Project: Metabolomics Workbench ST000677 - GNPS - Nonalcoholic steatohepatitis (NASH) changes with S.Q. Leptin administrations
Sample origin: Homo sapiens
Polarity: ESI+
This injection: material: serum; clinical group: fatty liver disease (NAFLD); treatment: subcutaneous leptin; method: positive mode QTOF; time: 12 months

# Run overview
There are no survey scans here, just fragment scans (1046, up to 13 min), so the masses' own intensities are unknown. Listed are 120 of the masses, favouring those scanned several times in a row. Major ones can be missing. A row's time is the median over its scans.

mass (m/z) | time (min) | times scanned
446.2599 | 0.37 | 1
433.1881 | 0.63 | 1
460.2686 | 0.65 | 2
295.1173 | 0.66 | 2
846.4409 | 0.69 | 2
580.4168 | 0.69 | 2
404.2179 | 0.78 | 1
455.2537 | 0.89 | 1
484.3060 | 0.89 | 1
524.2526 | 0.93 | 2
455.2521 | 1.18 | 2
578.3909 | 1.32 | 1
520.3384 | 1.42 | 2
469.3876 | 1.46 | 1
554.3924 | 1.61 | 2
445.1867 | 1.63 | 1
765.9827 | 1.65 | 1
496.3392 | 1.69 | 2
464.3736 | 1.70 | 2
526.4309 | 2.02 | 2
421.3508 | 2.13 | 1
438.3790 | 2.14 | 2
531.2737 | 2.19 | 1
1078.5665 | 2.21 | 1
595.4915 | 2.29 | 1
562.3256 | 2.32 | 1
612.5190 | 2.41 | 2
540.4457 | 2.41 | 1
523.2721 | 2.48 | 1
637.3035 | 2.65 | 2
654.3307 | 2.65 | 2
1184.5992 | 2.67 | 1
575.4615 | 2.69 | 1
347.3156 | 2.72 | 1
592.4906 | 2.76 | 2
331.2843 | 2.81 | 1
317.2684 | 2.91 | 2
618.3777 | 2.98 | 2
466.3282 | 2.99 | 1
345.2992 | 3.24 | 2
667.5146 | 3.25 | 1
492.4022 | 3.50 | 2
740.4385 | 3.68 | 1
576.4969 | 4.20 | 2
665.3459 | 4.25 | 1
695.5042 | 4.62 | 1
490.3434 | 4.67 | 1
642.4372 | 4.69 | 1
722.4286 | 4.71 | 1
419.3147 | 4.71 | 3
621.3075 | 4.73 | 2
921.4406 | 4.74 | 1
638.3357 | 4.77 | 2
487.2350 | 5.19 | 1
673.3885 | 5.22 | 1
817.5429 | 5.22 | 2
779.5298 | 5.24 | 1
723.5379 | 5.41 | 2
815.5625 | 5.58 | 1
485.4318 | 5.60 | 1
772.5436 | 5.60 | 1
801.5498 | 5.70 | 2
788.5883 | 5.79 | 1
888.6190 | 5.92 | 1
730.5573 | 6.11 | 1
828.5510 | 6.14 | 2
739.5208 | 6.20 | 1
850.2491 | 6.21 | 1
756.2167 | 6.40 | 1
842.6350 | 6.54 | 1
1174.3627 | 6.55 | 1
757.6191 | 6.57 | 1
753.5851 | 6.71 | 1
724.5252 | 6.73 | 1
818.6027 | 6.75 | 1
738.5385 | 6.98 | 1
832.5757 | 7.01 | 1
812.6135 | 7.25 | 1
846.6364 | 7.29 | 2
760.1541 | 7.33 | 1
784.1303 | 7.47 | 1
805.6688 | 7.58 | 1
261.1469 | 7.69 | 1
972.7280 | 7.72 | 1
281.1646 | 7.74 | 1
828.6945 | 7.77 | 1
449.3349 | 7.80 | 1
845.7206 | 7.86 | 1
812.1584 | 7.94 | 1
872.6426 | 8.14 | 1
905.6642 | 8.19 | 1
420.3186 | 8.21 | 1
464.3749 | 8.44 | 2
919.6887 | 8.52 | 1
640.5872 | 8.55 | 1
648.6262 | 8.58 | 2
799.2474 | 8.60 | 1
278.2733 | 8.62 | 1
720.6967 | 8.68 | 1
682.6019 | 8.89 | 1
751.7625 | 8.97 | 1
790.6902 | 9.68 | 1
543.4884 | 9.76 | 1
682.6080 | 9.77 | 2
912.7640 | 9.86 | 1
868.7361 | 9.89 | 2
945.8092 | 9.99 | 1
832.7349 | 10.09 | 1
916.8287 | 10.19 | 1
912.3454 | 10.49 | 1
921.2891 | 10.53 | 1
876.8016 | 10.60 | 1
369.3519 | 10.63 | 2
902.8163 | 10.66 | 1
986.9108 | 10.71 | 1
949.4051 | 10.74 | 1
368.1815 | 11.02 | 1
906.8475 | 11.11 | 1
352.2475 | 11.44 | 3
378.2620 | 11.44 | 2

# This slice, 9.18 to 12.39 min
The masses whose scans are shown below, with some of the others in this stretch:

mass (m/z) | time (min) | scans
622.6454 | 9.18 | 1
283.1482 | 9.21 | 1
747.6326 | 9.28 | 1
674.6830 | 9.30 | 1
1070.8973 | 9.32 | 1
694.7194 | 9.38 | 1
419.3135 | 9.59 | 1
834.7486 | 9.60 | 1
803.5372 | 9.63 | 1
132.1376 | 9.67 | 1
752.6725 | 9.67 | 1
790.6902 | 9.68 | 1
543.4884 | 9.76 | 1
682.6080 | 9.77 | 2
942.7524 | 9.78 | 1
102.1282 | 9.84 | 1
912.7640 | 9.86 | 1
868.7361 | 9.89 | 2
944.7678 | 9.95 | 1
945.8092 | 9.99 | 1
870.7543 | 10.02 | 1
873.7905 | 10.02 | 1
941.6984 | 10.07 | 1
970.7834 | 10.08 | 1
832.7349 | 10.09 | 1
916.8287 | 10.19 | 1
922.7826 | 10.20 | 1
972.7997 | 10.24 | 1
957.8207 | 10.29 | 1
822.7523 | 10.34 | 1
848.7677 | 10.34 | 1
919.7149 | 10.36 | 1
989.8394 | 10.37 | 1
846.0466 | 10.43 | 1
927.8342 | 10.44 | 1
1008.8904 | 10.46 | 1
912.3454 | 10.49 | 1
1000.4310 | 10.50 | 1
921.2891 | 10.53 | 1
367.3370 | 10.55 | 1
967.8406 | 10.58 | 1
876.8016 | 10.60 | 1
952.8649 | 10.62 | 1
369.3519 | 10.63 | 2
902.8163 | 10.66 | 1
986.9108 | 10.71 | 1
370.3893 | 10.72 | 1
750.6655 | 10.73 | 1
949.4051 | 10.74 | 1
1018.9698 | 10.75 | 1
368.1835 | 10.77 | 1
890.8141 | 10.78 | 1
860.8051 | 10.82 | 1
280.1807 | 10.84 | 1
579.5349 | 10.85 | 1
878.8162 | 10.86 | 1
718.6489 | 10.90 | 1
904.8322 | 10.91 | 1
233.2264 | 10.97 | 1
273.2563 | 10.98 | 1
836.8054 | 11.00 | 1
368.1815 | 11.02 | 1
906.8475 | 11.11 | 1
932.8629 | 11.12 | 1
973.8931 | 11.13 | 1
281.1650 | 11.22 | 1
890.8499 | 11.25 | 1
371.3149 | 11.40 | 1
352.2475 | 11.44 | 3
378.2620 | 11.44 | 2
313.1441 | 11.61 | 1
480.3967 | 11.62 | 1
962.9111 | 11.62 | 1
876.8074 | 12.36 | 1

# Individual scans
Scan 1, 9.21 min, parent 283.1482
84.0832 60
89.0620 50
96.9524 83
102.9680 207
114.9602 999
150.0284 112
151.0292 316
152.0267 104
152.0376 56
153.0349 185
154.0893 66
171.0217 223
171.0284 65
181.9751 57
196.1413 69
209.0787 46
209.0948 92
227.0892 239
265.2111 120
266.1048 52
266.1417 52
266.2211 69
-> Ion C12H28O3PS+, likely [M+H]+ of C12H27O3PS; structure open.

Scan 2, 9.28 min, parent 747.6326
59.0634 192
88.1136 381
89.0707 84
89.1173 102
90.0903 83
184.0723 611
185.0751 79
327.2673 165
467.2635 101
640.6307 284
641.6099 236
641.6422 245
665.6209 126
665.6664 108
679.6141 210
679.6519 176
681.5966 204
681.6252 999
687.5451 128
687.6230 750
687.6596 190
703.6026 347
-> Level 3: SM 37:0;O2 | C42H87N2O6P | [M+H]+.
Peak formulas, by exact mass: 703.6026: C41H84O6P+ (CH4N2 lost) | 679.6141: C38H84N2O5P+ (C4H4O lost) | 327.2673: C23H35O+ | 184.0723: C5H15NO4P+ | 90.0903: C4H12NO+ | 89.0707: C3H9N2O+

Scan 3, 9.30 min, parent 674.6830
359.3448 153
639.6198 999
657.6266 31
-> Reads as inorganic or metal-containing ion. Estimated probability 0.80.

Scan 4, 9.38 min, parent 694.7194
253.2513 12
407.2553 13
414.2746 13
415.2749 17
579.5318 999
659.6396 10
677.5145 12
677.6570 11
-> Reads as inorganic or metal-containing ion. Estimated probability 0.80.

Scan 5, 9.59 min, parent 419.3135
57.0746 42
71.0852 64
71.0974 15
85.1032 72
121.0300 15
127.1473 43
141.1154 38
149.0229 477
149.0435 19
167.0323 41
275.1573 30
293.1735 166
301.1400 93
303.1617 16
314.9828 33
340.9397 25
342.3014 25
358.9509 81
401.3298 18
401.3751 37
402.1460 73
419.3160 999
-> [M+H]+ of C26H42O4; a weak lead is Diisononyl phthalate, CC(C)CCCCCCOC(=O)c1ccccc1C(=O)OCCCCCCC(C)C or something close to it. Estimated probability 0.65.
Peak formulas, by exact mass: 419.3160: C26H43O4+ precursor | 293.1735: C17H25O4+ | 149.0229: C8H5O3+ | 127.1473: C9H19+ | 71.0852: C5H11+

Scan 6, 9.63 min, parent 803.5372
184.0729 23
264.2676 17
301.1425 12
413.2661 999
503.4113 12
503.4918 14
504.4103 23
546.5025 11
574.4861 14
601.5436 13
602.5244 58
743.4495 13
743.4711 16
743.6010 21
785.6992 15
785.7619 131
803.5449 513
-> Best ion formula, uncertain: C48H76NaO8+. Estimated probability 0.81. Class: Benzene and substituted derivatives.

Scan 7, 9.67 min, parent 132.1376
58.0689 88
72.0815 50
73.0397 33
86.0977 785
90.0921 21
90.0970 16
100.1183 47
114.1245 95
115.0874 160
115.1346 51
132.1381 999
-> By mass alone: 72.0815 C4H10N+. No confident formula. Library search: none.

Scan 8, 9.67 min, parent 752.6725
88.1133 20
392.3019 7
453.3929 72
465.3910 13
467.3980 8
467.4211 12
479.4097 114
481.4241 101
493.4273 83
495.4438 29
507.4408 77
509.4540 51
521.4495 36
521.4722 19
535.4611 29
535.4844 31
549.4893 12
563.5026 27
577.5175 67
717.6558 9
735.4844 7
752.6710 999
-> Ion formula C46H90NO6+; adduct and structure open. Estimated probability 1.00. Class: Glycerolipids.
Peak formulas, by exact mass: 752.6710: C46H90NO6+ precursor | 577.5175: C37H69O4+ | 563.5026: C36H67O4+ | 549.4893: C35H65O4+ | 535.4611: C33H61NO4+• | 509.4540: C32H61O4+ | 507.4408: C32H59O4+ | 495.4438: C31H59O4+ | 493.4273: C31H57O4+ | 481.4241: C30H57O4+ | 479.4097: C30H55O4+ | 465.3910: C29H53O4+ | 453.3929: C28H53O4+ | 392.3019: C20H42NO6+

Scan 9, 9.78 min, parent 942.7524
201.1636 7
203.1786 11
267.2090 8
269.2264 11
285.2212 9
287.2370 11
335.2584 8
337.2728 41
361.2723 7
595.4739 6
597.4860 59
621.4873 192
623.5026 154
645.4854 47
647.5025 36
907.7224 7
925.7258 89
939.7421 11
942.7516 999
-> Lipid: TG 58:11 (C61H96O6, [M+NH4]+).
Peak formulas, by exact mass: 942.7516: C61H100NO6+ precursor | 925.7258: C61H97O6+ (NH3 lost) | 647.5025: C43H67O4+ | 645.4854: C43H65O4+ | 623.5026: C41H67O4+ | 621.4873: C41H65O4+ | 597.4860: C39H65O4+ | 337.2728: C21H37O3+ | 335.2584: C21H35O3+ | 287.2370: C20H31O+ | 285.2212: C20H29O+ | 269.2264: C20H29+ | 267.2090: C20H27+ | 203.1786: C15H23+

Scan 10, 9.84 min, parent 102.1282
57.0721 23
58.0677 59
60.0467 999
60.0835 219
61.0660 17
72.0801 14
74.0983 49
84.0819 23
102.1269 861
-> Best ion formula, uncertain: C6H16N+. Much of the strong signal is not assigned to this ion.

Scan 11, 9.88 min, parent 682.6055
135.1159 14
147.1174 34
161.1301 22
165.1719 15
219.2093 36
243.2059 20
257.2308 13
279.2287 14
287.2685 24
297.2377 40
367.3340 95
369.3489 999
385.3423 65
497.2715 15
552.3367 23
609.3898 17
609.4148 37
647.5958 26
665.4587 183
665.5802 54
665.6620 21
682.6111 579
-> Candidate ion formulas, none certain: C40H80N3O5+, score 0.33. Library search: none.

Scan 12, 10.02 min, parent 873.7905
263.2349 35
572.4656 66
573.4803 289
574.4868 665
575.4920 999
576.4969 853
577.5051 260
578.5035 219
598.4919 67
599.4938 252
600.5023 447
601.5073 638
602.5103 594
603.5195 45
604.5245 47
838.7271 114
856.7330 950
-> Best ion formula, uncertain: C56H105O6+. This ion alone may not settle the call.

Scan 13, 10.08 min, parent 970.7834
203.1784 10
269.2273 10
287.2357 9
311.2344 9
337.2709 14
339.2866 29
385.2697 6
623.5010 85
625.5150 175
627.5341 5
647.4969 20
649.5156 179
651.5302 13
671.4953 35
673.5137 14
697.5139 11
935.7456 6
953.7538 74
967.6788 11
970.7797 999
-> [M+NH4]+ of TG 60:11, C63H100O6 (rule-based lipid annotation).
Peak formulas, by exact mass: 970.7797: C63H104NO6+ precursor | 953.7538: C63H101O6+ (NH3 lost) | 697.5139: C47H69O4+ | 673.5137: C45H69O4+ | 651.5302: C43H71O4+ | 649.5156: C43H69O4+ | 625.5150: C41H69O4+ | 623.5010: C41H67O4+ | 339.2866: C21H39O3+ | 337.2709: C21H37O3+ | 311.2344: C22H31O+ | 287.2357: C20H31O+ | 269.2273: C20H29+ | 203.1784: C15H23+

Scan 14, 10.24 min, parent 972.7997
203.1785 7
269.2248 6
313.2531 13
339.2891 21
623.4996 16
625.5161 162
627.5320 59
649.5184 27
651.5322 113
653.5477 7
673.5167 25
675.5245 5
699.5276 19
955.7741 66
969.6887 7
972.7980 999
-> [M+NH4]+ of TG 60:10, C63H102O6 (rule-based lipid annotation).
Peak formulas, by exact mass: 972.7980: C63H106NO6+ precursor | 955.7741: C63H103O6+ (NH3 lost) | 673.5167: C45H69O4+ | 653.5477: C43H73O4+ | 651.5322: C43H71O4+ | 649.5184: C43H69O4+ | 627.5320: C41H71O4+ | 625.5161: C41H69O4+ | 623.4996: C41H67O4+ | 339.2891: C21H39O3+ | 313.2531: C22H33O+ | 203.1785: C15H23+

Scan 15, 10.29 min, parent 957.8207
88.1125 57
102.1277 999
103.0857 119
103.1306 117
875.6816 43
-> By mass alone: 103.0857 C4H11N2O+, 102.1277 C6H16N+, 88.1125 C5H14N+. No confident formula. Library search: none.

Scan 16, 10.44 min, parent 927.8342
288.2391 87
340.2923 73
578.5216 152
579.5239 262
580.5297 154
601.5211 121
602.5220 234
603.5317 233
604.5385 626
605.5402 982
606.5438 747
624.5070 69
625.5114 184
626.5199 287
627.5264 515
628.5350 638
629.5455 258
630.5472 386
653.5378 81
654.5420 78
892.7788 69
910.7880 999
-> Ion formula C60H111O6+; adduct and structure open.

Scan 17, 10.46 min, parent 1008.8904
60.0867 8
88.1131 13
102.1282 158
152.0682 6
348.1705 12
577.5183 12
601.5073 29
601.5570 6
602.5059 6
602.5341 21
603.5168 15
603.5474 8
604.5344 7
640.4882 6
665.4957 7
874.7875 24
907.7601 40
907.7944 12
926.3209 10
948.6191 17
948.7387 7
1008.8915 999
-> By mass alone: 102.1282 C6H16N+, 88.1131 C5H14N+. No confident formula. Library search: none.

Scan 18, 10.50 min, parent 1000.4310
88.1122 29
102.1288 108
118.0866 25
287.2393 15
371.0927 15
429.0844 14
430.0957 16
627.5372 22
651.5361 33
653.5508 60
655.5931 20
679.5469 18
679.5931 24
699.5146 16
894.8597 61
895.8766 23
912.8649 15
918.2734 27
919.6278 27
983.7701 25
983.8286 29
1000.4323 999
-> By mass alone: 118.0866 C5H12NO2+, 88.1122 C5H14N+. No confident formula. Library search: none.

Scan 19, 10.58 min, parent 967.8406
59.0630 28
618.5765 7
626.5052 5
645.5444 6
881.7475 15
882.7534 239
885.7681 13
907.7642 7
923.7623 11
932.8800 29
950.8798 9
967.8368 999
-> Ion formula C61H111N2O6+; adduct and structure open. This ion alone may not settle the call. Estimated probability 0.95.
Peak formulas, by exact mass: 967.8368: C61H111N2O6+ precursor | 882.7534: C56H100NO6+ (C5H11N lost)

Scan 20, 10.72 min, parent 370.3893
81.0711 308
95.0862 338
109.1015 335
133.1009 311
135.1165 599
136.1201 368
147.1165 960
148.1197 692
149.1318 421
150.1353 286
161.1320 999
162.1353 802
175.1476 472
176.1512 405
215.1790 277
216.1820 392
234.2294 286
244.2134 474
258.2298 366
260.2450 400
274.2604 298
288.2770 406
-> By mass alone: 161.1320 C12H17+, 149.1318 C11H17+, 147.1165 C11H15+, 135.1165 C10H15+, 133.1009 C10H13+, 109.1015 C8H13+, 95.0862 C7H11+. No confident formula. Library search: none.

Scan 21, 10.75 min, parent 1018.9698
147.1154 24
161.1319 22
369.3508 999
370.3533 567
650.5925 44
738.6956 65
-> Best ion formula, uncertain: C65H128NO6+.
Peak formulas, by exact mass: 738.6956: C46H92NO5+ | 369.3508: C27H45+

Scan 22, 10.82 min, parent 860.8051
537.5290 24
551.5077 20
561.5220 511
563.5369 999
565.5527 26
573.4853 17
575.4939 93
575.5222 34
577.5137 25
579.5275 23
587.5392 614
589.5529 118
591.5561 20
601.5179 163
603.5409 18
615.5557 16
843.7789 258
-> Ion C55H106NO5+, likely [M+NH4]+ of C55H102O5; structure open. Estimated probability 0.99. Class: Glycerolipids.
Peak formulas, by exact mass: 843.7789: C55H103O5+ (NH3 lost) | 589.5529: C39H73O3+ | 587.5392: C39H71O3+ | 563.5369: C37H71O3+ | 561.5220: C37H69O3+

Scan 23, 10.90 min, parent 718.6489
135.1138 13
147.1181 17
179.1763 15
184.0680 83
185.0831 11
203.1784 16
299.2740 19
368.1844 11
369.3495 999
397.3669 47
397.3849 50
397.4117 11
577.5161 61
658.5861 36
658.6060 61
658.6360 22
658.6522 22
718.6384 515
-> CE 22:4, C49H80O2, [M+NH4]+; cholesteryl ester by its class-specific fragments.
Peak formulas, by exact mass: 397.3849: C29H49+ | 369.3495: C27H45+

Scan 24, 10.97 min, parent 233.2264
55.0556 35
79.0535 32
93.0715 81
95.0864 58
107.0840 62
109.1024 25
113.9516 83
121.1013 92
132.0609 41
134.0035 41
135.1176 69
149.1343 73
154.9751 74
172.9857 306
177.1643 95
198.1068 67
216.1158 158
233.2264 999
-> Best ion formula, uncertain: C17H29+. The call may need more than this one scan.

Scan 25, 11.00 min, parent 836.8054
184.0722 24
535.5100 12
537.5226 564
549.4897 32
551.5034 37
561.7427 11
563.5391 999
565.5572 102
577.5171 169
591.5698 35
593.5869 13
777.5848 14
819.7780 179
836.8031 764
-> Best ion formula, uncertain: C53H106NO5+.
Peak formulas, by exact mass: 836.8031: C53H106NO5+ precursor | 819.7780: C53H103O5+ (NH3 lost) | 565.5572: C37H73O3+ | 563.5391: C37H71O3+ | 537.5226: C35H69O3+

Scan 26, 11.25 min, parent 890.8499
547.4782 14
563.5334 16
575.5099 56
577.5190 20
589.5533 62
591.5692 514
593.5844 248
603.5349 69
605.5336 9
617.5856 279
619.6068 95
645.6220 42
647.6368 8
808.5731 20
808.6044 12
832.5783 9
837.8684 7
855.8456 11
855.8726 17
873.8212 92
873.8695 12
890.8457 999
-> Best ion formula, uncertain: C57H112NO5+.
Peak formulas, by exact mass: 890.8457: C57H112NO5+ precursor | 873.8212: C57H109O5+ (NH3 lost) | 617.5856: C41H77O3+ | 593.5844: C39H77O3+ | 591.5692: C39H75O3+ | 589.5533: C39H73O3+

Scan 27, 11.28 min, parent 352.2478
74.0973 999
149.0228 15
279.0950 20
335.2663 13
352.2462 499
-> Ion formula C20H34NO4+; adduct and structure open. Estimated probability 0.95.
Peak formulas, by exact mass: 352.2462: C20H34NO4+ precursor | 74.0973: C4H12N+

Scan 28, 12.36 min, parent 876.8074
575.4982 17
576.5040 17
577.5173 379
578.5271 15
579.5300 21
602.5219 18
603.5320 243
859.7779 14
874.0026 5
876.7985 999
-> Ion C55H106NO6+, likely [M+NH4]+ of C55H102O6; structure open. Estimated probability 1.00. Class: Glycerolipids.
Peak formulas, by exact mass: 876.7985: C55H106NO6+ precursor | 603.5320: C39H71O4+ | 579.5300: C37H71O4+ | 577.5173: C37H69O4+

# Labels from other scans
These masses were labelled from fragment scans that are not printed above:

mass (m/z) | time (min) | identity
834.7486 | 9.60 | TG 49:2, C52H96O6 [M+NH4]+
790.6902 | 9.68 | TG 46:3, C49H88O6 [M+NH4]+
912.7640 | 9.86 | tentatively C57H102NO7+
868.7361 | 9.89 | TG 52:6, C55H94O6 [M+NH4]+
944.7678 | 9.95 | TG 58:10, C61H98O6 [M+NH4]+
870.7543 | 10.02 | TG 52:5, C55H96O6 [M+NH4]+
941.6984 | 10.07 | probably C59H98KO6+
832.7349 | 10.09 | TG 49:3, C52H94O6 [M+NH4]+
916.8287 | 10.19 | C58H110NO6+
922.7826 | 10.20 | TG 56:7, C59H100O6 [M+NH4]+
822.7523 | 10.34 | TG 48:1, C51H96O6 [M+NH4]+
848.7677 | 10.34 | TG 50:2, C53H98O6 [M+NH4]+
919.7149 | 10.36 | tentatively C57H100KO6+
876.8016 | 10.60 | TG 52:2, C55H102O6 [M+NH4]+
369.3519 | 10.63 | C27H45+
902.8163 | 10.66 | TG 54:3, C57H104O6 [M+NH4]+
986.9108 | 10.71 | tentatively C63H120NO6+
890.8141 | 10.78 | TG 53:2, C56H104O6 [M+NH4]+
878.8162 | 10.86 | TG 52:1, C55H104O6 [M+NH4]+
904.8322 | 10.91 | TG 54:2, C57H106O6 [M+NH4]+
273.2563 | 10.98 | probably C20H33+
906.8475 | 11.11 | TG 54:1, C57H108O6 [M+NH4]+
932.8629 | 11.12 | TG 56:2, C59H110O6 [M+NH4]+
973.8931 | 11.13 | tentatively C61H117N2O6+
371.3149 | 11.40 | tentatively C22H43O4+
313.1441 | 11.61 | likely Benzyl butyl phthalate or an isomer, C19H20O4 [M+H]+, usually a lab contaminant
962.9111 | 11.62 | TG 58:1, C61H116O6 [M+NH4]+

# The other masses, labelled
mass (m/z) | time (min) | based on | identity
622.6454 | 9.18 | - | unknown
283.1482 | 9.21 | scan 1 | probably C12H27O3PS [M+H]+
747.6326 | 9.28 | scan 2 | SM 37:0;O2, C42H87N2O6P [M+H]+
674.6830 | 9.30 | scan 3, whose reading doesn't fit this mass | unknown
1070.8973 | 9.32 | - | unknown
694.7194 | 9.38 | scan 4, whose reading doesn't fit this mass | unknown
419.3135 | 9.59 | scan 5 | tentatively Diisononyl phthalate or an isomer, C26H42O4 [M+H]+, usually a lab contaminant
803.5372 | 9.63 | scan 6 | tentatively C48H76NaO8+
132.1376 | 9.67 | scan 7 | unknown
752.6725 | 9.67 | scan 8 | C46H90NO6+
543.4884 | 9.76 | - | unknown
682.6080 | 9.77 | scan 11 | unknown
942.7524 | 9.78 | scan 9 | TG 58:11, C61H96O6 [M+NH4]+
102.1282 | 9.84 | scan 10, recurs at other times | tentatively C6H16N+ (the spectrum may be mixed) (perhaps background, or a peak's tail)
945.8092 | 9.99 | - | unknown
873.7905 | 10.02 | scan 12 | tentatively C56H105O6+
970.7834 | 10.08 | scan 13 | TG 60:11, C63H100O6 [M+NH4]+
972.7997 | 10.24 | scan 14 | TG 60:10, C63H102O6 [M+NH4]+
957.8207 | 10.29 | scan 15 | unknown
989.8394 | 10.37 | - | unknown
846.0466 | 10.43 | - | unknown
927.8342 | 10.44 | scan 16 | probably C60H111O6+
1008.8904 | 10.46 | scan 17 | unknown
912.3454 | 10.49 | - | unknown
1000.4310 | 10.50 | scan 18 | unknown
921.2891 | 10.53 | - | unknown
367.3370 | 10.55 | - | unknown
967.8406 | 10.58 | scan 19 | probably C61H111N2O6+
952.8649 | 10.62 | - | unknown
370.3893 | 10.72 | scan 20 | unknown
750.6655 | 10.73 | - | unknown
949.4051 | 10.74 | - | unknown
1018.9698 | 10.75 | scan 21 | tentatively C65H128NO6+
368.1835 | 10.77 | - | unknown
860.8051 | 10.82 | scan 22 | probably C55H102O5 [M+NH4]+
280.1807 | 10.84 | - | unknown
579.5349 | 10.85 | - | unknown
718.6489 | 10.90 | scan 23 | CE 22:4, C49H80O2 [M+NH4]+
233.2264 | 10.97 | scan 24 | tentatively C17H29+
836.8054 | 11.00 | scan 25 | tentatively C53H106NO5+
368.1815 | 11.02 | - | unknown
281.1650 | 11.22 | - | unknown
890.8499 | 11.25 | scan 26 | tentatively C57H112NO5+
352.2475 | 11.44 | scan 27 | C20H34NO4+
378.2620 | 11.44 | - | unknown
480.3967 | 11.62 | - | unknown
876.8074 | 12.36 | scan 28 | probably C55H102O6 [M+NH4]+